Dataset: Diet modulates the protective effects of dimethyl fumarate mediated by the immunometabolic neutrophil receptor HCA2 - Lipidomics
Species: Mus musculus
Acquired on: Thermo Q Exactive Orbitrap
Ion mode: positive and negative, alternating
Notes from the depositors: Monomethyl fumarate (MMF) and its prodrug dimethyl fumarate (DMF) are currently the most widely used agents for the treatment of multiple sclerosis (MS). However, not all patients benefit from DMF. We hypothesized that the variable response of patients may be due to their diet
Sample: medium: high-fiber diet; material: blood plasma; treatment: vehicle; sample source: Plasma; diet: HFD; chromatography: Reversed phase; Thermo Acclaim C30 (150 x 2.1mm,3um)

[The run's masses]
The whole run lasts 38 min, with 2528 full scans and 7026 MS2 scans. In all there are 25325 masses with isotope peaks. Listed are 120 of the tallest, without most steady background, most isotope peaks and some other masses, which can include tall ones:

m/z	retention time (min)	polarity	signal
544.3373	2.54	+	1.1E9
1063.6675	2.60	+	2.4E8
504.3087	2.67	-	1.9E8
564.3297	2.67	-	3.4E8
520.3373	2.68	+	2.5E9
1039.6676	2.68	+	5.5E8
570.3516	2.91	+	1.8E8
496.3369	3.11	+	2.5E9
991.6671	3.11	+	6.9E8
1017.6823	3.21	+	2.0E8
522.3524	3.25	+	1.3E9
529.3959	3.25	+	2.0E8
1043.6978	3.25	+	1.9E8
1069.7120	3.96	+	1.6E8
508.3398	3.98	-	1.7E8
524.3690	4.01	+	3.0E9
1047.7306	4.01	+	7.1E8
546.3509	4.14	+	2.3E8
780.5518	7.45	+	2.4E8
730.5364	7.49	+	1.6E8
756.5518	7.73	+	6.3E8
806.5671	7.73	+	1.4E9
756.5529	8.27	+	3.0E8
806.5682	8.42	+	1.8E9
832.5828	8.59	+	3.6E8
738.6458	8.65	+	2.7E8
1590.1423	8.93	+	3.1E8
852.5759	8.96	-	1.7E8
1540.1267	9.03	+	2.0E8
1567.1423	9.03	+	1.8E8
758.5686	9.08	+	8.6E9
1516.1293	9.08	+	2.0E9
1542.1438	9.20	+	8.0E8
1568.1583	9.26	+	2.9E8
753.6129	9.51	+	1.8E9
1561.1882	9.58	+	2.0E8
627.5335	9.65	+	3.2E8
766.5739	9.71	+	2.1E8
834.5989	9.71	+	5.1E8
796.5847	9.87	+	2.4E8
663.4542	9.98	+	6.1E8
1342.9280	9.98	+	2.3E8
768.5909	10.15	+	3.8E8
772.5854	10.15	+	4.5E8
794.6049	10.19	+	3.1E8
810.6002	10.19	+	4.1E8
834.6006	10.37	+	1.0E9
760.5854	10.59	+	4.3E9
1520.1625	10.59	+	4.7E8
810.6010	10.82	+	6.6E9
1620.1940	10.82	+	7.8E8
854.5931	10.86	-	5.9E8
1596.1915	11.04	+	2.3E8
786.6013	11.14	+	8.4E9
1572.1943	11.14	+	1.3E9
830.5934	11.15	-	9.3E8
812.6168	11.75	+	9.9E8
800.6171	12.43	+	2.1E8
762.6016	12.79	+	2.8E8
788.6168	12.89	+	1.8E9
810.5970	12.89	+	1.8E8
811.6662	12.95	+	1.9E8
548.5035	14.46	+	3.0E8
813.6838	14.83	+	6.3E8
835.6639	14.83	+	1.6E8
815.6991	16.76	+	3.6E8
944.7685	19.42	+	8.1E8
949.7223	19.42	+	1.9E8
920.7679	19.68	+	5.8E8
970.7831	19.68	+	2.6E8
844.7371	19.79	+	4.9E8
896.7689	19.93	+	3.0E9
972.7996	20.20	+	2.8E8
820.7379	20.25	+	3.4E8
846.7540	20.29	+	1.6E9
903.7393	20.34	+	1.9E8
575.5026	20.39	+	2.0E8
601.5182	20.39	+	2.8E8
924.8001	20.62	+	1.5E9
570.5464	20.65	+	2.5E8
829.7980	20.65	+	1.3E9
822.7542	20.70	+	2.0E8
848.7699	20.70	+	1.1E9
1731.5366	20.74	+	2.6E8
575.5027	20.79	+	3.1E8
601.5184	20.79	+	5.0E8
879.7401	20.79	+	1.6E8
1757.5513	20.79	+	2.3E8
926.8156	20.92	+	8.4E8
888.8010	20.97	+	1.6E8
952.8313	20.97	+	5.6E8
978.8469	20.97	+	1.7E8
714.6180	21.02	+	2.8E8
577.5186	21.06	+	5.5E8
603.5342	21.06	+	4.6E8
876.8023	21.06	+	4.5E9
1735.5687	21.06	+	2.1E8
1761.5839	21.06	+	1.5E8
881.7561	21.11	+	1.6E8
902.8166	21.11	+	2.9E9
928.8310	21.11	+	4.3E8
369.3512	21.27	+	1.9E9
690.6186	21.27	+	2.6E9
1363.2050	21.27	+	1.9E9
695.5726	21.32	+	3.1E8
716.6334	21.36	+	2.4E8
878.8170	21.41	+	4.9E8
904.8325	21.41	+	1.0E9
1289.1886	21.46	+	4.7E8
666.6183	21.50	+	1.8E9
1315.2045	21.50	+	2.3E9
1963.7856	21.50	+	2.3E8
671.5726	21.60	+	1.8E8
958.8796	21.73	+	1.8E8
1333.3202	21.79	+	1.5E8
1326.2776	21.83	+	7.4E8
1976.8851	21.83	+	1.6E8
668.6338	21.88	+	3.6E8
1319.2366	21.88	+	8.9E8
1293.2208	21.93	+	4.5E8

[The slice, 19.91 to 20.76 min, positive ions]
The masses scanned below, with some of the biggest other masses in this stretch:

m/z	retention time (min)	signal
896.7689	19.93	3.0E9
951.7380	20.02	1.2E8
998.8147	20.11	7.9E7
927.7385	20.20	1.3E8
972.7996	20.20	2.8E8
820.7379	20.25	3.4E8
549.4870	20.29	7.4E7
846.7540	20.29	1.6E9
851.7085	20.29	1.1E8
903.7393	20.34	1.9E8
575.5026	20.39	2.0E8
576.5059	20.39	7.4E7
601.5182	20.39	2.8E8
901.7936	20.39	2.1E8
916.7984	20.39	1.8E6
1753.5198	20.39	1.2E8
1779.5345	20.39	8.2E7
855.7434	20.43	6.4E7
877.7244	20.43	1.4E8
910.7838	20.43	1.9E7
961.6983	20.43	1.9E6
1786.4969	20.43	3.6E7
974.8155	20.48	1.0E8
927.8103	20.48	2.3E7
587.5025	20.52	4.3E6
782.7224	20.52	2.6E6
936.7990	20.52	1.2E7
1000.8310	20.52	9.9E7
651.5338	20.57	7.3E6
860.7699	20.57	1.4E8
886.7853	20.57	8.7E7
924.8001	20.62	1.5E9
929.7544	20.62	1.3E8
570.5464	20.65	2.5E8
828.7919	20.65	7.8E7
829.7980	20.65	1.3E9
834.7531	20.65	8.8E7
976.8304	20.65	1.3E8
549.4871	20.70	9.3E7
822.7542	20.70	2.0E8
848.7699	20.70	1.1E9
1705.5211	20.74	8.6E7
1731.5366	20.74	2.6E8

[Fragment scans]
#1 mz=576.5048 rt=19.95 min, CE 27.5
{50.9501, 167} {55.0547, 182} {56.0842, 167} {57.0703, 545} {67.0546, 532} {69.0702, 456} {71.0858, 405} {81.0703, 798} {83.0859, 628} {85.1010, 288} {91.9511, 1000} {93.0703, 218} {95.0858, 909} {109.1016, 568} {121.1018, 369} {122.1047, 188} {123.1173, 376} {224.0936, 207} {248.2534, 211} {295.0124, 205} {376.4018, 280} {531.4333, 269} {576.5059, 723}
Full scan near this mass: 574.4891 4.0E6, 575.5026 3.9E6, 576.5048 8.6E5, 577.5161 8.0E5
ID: Tentative composition C37H67O4+. What was isolated is the M+1 isotope of that ion. Estimated probability 0.63.

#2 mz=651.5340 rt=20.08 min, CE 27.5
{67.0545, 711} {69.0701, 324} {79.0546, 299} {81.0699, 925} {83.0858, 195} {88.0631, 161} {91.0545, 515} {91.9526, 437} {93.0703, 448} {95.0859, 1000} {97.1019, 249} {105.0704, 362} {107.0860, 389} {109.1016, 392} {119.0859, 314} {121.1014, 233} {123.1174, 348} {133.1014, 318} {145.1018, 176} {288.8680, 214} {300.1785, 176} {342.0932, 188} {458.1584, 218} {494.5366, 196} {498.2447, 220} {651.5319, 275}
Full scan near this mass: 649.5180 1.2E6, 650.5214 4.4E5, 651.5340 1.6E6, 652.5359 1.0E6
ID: Tentative composition C43H71O4+.
Peaks:
651.5319 precursor
145.1018 C11H13+
133.1014 C10H13+
123.1174 C9H15+
121.1014 C9H13+
119.0859 C9H11+
109.1016 C8H13+
107.0860 C8H11+
105.0704 C8H9+
97.1019 C7H13+
95.0859 C7H11+
93.0703 C7H9+
91.0545 C7H7+
83.0858 C6H11+
81.0699 C6H9+
79.0546 C6H7+
69.0701 C5H9+
67.0545 C5H7+

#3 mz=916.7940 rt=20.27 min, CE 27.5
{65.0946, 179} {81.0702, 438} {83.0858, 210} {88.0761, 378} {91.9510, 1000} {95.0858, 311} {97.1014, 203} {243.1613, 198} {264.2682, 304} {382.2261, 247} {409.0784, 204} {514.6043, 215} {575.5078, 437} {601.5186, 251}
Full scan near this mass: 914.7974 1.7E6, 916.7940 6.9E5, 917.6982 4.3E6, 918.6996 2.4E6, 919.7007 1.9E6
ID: Tentative composition C57H106NO7+. The call may need more than this one scan. Estimated probability 0.67.
Peaks:
601.5186 C39H69O4+
575.5078 C37H67O4+
382.2261 C20H32NO6+
264.2682 C18H34N+
243.1613 C13H23O4+
97.1014 C7H13+
95.0858 C7H11+
83.0858 C6H11+
81.0702 C6H9+

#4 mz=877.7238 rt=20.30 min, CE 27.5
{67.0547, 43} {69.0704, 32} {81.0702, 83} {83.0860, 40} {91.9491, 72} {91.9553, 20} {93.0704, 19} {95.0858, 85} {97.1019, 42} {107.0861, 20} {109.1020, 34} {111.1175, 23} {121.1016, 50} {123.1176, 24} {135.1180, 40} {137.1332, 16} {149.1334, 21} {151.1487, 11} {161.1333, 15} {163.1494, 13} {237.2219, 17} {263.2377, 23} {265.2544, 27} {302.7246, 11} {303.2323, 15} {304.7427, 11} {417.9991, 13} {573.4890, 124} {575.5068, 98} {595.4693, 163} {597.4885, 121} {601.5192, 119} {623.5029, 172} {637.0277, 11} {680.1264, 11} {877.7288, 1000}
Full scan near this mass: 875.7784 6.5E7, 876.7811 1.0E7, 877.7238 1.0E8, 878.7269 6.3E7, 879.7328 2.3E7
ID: C55H98NaO6+; most likely C55H98O6 as [M+Na]+. No structure assigned. Estimated probability 0.94. Class: Glycerolipids.
Peaks:
877.7288 precursor
265.2544 C18H33O+
263.2377 C18H31O+
237.2219 C16H29O+
163.1494 C12H19+
161.1333 C12H17+
151.1487 C11H19+
149.1334 C11H17+
137.1332 C10H17+
135.1180 C10H15+
123.1176 C9H15+
121.1016 C9H13+
111.1175 C8H15+
109.1020 C8H13+
107.0861 C8H11+
97.1019 C7H13+
95.0858 C7H11+
93.0704 C7H9+
83.0860 C6H11+
81.0702 C6H9+
69.0704 C5H9+
67.0547 C5H7+

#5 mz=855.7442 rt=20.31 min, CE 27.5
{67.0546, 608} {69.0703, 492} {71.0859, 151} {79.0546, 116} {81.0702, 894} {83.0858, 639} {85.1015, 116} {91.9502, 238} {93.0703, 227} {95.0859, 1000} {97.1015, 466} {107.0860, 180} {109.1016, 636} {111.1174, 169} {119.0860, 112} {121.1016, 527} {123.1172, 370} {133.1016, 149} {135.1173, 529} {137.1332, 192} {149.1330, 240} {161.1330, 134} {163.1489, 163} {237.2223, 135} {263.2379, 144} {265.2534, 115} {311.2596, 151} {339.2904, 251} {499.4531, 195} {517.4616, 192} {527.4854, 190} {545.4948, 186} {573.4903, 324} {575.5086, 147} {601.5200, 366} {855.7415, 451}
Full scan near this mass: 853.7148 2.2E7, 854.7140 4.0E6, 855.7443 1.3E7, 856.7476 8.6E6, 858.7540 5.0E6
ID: Elutes with scan 4, and the two masses fit one molecule, C55H98O6, as [M+Na]+ there and [M+H]+ here. So this ion is probably C55H99O6+.
Peaks:
855.7415 precursor
601.5200 C39H69O4+
575.5086 C37H67O4+
573.4903 C37H65O4+
545.4948 C36H65O3+
527.4854 C36H63O2+
517.4616 C34H61O3+
499.4531 C34H59O2+
339.2904 C21H39O3+
311.2596 C19H35O3+
265.2534 C18H33O+
263.2379 C18H31O+
237.2223 C16H29O+
163.1489 C12H19+
161.1330 C12H17+
149.1330 C11H17+
137.1332 C10H17+
135.1173 C10H15+
133.1016 C10H13+
123.1172 C9H15+
121.1016 C9H13+
119.0860 C9H11+
111.1174 C8H15+
109.1016 C8H13+
107.0860 C8H11+
97.1015 C7H13+
95.0859 C7H11+
93.0703 C7H9+
85.1015 C6H13+
83.0858 C6H11+
81.0702 C6H9+
79.0546 C6H7+
71.0859 C5H11+
69.0703 C5H9+
67.0546 C5H7+

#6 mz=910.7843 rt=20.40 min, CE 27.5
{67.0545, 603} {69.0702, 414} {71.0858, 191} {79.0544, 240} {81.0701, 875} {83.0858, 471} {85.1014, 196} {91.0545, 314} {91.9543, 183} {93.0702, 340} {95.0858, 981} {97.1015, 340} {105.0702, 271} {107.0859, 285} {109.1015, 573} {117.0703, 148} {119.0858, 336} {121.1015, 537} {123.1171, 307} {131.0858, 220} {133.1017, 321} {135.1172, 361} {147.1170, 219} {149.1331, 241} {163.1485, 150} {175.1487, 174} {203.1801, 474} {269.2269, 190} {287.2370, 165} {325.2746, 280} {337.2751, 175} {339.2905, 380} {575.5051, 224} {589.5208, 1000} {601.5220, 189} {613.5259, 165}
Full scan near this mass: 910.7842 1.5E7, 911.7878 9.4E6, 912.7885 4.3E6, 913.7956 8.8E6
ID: C58H104NO6+; most likely C58H100O6 as [M+NH4]+. No structure assigned. Estimated probability 0.92. Class: Glycerolipids.
Peaks:
613.5259 C40H69O4+
601.5220 C39H69O4+
589.5208 C38H69O4+
575.5051 C37H67O4+
339.2905 C21H39O3+
337.2751 C21H37O3+
325.2746 C20H37O3+
287.2370 C20H31O+
269.2269 C20H29+
203.1801 C15H23+
175.1487 C13H19+
163.1485 C12H19+
149.1331 C11H17+
147.1170 C11H15+
135.1172 C10H15+
133.1017 C10H13+
131.0858 C10H11+
123.1171 C9H15+
121.1015 C9H13+
119.0858 C9H11+
117.0703 C9H9+
109.1015 C8H13+
107.0859 C8H11+
105.0702 C8H9+
97.1015 C7H13+
95.0858 C7H11+
93.0702 C7H9+
91.0545 C7H7+
85.1014 C6H13+
83.0858 C6H11+
81.0701 C6H9+
79.0544 C6H7+
71.0858 C5H11+
69.0702 C5H9+
67.0545 C5H7+

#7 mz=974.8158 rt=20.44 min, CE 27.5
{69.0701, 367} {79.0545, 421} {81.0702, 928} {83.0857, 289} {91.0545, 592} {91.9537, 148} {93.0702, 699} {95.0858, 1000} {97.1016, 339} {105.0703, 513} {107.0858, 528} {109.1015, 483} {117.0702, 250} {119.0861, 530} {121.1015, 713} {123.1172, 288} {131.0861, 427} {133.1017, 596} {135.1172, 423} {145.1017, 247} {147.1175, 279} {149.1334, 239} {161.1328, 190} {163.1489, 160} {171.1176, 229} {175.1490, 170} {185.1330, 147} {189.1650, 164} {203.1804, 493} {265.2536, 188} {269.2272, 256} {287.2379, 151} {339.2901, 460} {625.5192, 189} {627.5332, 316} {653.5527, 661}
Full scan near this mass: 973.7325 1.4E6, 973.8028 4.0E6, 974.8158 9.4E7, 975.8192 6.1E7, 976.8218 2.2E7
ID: Tentative composition C63H108NO6+.
Peaks:
653.5527 C43H73O4+
627.5332 C41H71O4+
625.5192 C41H69O4+
339.2901 C21H39O3+
287.2379 C20H31O+
269.2272 C20H29+
265.2536 C18H33O+
203.1804 C15H23+
189.1650 C14H21+
185.1330 C14H17+
175.1490 C13H19+
171.1176 C13H15+
163.1489 C12H19+
161.1328 C12H17+
149.1334 C11H17+
147.1175 C11H15+
145.1017 C11H13+
135.1172 C10H15+
133.1017 C10H13+
131.0861 C10H11+
123.1172 C9H15+
121.1015 C9H13+
119.0861 C9H11+
117.0702 C9H9+
109.1015 C8H13+
107.0858 C8H11+
105.0703 C8H9+
97.1016 C7H13+
95.0858 C7H11+
93.0702 C7H9+
91.0545 C7H7+
83.0857 C6H11+
81.0702 C6H9+
79.0545 C6H7+
69.0701 C5H9+

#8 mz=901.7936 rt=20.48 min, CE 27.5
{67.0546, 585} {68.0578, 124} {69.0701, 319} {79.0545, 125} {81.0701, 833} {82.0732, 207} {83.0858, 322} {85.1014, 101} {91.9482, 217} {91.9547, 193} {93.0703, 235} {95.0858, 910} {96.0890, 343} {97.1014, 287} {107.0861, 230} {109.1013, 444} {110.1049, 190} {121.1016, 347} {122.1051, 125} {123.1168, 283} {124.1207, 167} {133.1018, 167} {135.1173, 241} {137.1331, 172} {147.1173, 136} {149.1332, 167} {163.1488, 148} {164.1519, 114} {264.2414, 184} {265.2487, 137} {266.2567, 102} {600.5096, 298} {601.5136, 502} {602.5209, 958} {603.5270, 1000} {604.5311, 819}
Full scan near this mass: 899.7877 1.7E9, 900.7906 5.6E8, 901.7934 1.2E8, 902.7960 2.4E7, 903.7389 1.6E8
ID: The ion is C56H105N2O6+. This ion alone may not settle the call. Estimated probability 0.98.
Peaks:
604.5311 C38H70NO4+
602.5209 C38H68NO4+
601.5136 C34H69N2O6+
163.1488 C12H19+
149.1332 C11H17+
147.1173 C11H15+
137.1331 C10H17+
135.1173 C10H15+
133.1018 C10H13+
123.1168 C9H15+
121.1016 C9H13+
109.1013 C8H13+
107.0861 C8H11+
97.1014 C7H13+
95.0858 C7H11+
93.0703 C7H9+
85.1014 C6H13+
83.0858 C6H11+
81.0701 C6H9+
79.0545 C6H7+
69.0701 C5H9+
67.0546 C5H7+

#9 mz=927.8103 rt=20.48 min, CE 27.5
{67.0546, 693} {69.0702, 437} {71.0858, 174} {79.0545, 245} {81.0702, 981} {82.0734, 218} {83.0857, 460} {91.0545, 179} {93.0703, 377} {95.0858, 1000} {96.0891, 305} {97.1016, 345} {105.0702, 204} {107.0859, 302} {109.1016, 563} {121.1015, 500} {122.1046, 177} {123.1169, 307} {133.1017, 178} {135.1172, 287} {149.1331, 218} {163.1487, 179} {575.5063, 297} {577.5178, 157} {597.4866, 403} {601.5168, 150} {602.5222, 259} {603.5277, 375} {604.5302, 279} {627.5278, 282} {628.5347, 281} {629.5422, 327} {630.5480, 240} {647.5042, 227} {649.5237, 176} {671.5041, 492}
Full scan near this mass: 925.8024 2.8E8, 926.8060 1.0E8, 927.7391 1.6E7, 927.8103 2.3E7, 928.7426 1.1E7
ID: The ion is C58H107N2O6+. This ion alone may not settle the call. Estimated probability 0.91.
Peaks:
647.5042 C38H67N2O6+
630.5480 C40H72NO4+
628.5347 C40H70NO4+
627.5278 C36H71N2O6+
604.5302 C38H70NO4+
603.5277 C34H71N2O6+
575.5063 C37H67O4+
163.1487 C12H19+
149.1331 C11H17+
135.1172 C10H15+
133.1017 C10H13+
123.1169 C9H15+
121.1015 C9H13+
109.1016 C8H13+
107.0859 C8H11+
105.0702 C8H9+
97.1016 C7H13+
95.0858 C7H11+
93.0703 C7H9+
91.0545 C7H7+
83.0857 C6H11+
81.0702 C6H9+
79.0545 C6H7+
71.0858 C5H11+
69.0702 C5H9+
67.0546 C5H7+

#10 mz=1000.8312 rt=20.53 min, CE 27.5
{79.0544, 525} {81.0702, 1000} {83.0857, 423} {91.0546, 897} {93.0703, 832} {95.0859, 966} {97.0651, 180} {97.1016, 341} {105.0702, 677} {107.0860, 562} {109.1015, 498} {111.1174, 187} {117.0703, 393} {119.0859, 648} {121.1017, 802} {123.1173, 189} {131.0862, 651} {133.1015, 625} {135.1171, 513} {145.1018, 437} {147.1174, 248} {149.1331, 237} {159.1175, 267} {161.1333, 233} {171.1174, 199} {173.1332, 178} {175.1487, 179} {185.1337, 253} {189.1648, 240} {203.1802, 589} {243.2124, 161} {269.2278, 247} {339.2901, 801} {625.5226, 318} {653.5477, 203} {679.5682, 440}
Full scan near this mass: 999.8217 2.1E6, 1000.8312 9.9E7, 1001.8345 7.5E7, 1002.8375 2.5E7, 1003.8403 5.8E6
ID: Tentative composition C65H110NO6+.
Peaks:
679.5682 C45H75O4+
653.5477 C43H73O4+
625.5226 C41H69O4+
339.2901 C21H39O3+
269.2278 C20H29+
243.2124 C18H27+
203.1802 C15H23+
189.1648 C14H21+
185.1337 C14H17+
175.1487 C13H19+
173.1332 C13H17+
171.1174 C13H15+
161.1333 C12H17+
159.1175 C12H15+
149.1331 C11H17+
147.1174 C11H15+
145.1018 C11H13+
135.1171 C10H15+
133.1015 C10H13+
131.0862 C10H11+
123.1173 C9H15+
121.1017 C9H13+
119.0859 C9H11+
117.0703 C9H9+
111.1174 C8H15+
109.1015 C8H13+
107.0860 C8H11+
105.0702 C8H9+
97.1016 C7H13+
97.0651 C6H9O+
95.0859 C7H11+
93.0703 C7H9+
91.0546 C7H7+
83.0857 C6H11+
81.0702 C6H9+
79.0544 C6H7+

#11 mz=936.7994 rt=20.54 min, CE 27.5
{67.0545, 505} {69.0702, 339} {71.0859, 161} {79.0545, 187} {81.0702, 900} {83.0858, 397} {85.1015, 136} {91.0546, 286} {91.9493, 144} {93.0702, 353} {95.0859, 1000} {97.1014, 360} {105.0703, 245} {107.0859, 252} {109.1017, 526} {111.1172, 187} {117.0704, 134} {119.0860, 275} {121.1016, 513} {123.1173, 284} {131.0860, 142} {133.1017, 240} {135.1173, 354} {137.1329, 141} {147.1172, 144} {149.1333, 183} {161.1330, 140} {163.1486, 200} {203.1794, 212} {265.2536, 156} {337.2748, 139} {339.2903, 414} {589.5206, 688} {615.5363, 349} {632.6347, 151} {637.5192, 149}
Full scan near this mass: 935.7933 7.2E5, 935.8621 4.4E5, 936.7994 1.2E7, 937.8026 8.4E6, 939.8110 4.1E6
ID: [M+NH4]+ of TG 57:7, C60H102O6 (rule-based lipid annotation).
Peaks:
637.5192 C42H69O4+
632.6347 C42H82NO2+
615.5363 C40H71O4+
589.5206 C38H69O4+
339.2903 C21H39O3+
337.2748 C21H37O3+
265.2536 C18H33O+
203.1794 C15H23+
163.1486 C12H19+
161.1330 C12H17+
149.1333 C11H17+
147.1172 C11H15+
137.1329 C10H17+
135.1173 C10H15+
133.1017 C10H13+
131.0860 C10H11+
123.1173 C9H15+
121.1016 C9H13+
119.0860 C9H11+
117.0704 C9H9+
111.1172 C8H15+
109.1017 C8H13+
107.0859 C8H11+
105.0703 C8H9+
97.1014 C7H13+
95.0859 C7H11+
93.0702 C7H9+
91.0546 C7H7+
85.1015 C6H13+
83.0858 C6H11+
81.0702 C6H9+
79.0545 C6H7+
71.0859 C5H11+
69.0702 C5H9+
67.0545 C5H7+

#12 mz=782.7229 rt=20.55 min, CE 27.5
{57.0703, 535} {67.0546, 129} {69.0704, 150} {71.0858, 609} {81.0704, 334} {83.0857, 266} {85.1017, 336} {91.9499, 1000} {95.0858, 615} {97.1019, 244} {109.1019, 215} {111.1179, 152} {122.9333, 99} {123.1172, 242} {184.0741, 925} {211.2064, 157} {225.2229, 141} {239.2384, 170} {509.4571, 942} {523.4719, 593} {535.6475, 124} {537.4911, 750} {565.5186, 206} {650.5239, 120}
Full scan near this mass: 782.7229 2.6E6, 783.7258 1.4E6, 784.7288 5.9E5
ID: Level 3: TG 45:0 | C48H92O6 | [M+NH4]+.
Peaks:
565.5186 C36H69O4+
537.4911 C34H65O4+
523.4719 C33H63O4+
509.4571 C32H61O4+
239.2384 C16H31O+
225.2229 C15H29O+
211.2064 C14H27O+
123.1172 C9H15+
111.1179 C8H15+
109.1019 C8H13+
97.1019 C7H13+
95.0858 C7H11+
85.1017 C6H13+
83.0857 C6H11+
81.0704 C6H9+
71.0858 C5H11+
69.0704 C5H9+
67.0546 C5H7+
57.0703 C4H9+

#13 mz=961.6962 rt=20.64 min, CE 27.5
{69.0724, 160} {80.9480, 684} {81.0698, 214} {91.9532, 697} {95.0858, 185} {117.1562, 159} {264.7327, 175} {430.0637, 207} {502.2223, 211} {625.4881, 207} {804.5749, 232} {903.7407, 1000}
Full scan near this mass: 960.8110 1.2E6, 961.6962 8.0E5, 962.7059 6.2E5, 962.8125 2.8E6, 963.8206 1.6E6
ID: Small ions: 95.0858 C7H11+, 81.0698 C6H9+.

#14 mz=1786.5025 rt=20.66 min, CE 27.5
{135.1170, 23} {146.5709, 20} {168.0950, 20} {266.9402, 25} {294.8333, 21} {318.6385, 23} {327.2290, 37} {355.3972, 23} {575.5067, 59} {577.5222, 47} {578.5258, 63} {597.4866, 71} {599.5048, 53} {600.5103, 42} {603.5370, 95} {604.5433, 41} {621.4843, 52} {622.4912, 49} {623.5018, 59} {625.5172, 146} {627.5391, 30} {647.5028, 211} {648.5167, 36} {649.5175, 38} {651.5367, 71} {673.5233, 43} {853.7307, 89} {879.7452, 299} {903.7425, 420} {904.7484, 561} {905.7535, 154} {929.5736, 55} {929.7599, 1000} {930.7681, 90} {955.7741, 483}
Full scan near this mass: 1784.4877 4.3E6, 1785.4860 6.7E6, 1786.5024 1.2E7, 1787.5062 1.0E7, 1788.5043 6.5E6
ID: Tentative composition C116H201O12+. This ion alone may not settle the call. Some main peaks are unassigned, so the spectrum may be mixed.

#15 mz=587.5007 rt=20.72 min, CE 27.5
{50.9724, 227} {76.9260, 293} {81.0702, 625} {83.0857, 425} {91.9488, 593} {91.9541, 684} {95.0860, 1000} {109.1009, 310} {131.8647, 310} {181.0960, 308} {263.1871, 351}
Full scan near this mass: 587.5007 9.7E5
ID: Tentative composition C38H67O4+.

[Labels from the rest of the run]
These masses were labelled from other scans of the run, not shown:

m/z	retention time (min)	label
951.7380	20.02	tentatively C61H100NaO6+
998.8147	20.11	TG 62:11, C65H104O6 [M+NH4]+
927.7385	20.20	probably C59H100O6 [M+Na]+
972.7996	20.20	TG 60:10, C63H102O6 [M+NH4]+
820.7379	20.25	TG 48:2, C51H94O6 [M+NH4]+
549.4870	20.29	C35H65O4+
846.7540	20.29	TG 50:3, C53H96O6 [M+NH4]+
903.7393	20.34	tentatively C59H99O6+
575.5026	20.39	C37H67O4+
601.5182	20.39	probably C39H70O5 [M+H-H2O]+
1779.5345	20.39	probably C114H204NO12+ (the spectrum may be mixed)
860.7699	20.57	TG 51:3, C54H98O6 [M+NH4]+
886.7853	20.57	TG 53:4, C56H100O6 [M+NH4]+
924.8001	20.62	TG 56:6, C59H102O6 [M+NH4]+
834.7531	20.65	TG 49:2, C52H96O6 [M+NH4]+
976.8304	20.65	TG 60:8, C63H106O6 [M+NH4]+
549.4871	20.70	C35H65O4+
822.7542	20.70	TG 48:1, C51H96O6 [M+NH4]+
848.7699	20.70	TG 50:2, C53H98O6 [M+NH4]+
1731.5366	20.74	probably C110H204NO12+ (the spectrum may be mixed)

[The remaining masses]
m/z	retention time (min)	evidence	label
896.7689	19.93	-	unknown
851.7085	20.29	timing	probably [M+Na]+ of the molecule that gives 846.7540 (TG 50:3)
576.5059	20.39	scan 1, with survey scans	probably an isotope peak of 575.5026
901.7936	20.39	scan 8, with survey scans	probably an isotope peak of 898.7852, and not the ion that its scan alone suggests
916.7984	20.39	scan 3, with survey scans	probably an isotope peak of 914.7947, and not the ion that its scan alone suggests
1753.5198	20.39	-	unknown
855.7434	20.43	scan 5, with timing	probably [M+H]+ of the molecule that gives 877.7244 (C55H98O6)
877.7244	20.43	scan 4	probably C55H98O6 [M+Na]+
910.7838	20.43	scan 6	probably C58H100O6 [M+NH4]+
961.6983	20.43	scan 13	unknown
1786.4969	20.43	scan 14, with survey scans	probably an isotope peak of 1784.4882, and not the ion that its scan alone suggests
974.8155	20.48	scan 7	tentatively C63H108NO6+
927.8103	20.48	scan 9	probably C58H107N2O6+
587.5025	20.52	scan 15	tentatively C38H67O4+
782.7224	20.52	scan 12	TG 45:0, C48H92O6 [M+NH4]+
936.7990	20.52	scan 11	TG 57:7, C60H102O6 [M+NH4]+
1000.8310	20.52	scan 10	tentatively C65H110NO6+
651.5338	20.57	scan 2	tentatively C43H71O4+
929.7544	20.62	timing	probably [M+Na]+ of the molecule that gives 924.8001 (TG 56:6)
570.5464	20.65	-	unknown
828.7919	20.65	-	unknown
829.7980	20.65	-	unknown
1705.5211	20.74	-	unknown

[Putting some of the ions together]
- At 20.29 min, 2 masses probably come from one molecule, TG 50:3 (C53H96O6): 846.7540 [M+NH4]+ and 851.7085 [M+Na]+.
- At 20.43 min, 2 masses probably come from one molecule, C55H98O6: 877.7244 [M+Na]+ and 855.7434 [M+H]+.
- At 20.62 min, 2 masses probably come from one molecule, TG 56:6 (C59H102O6): 924.8001 [M+NH4]+ and 929.7544 [M+Na]+.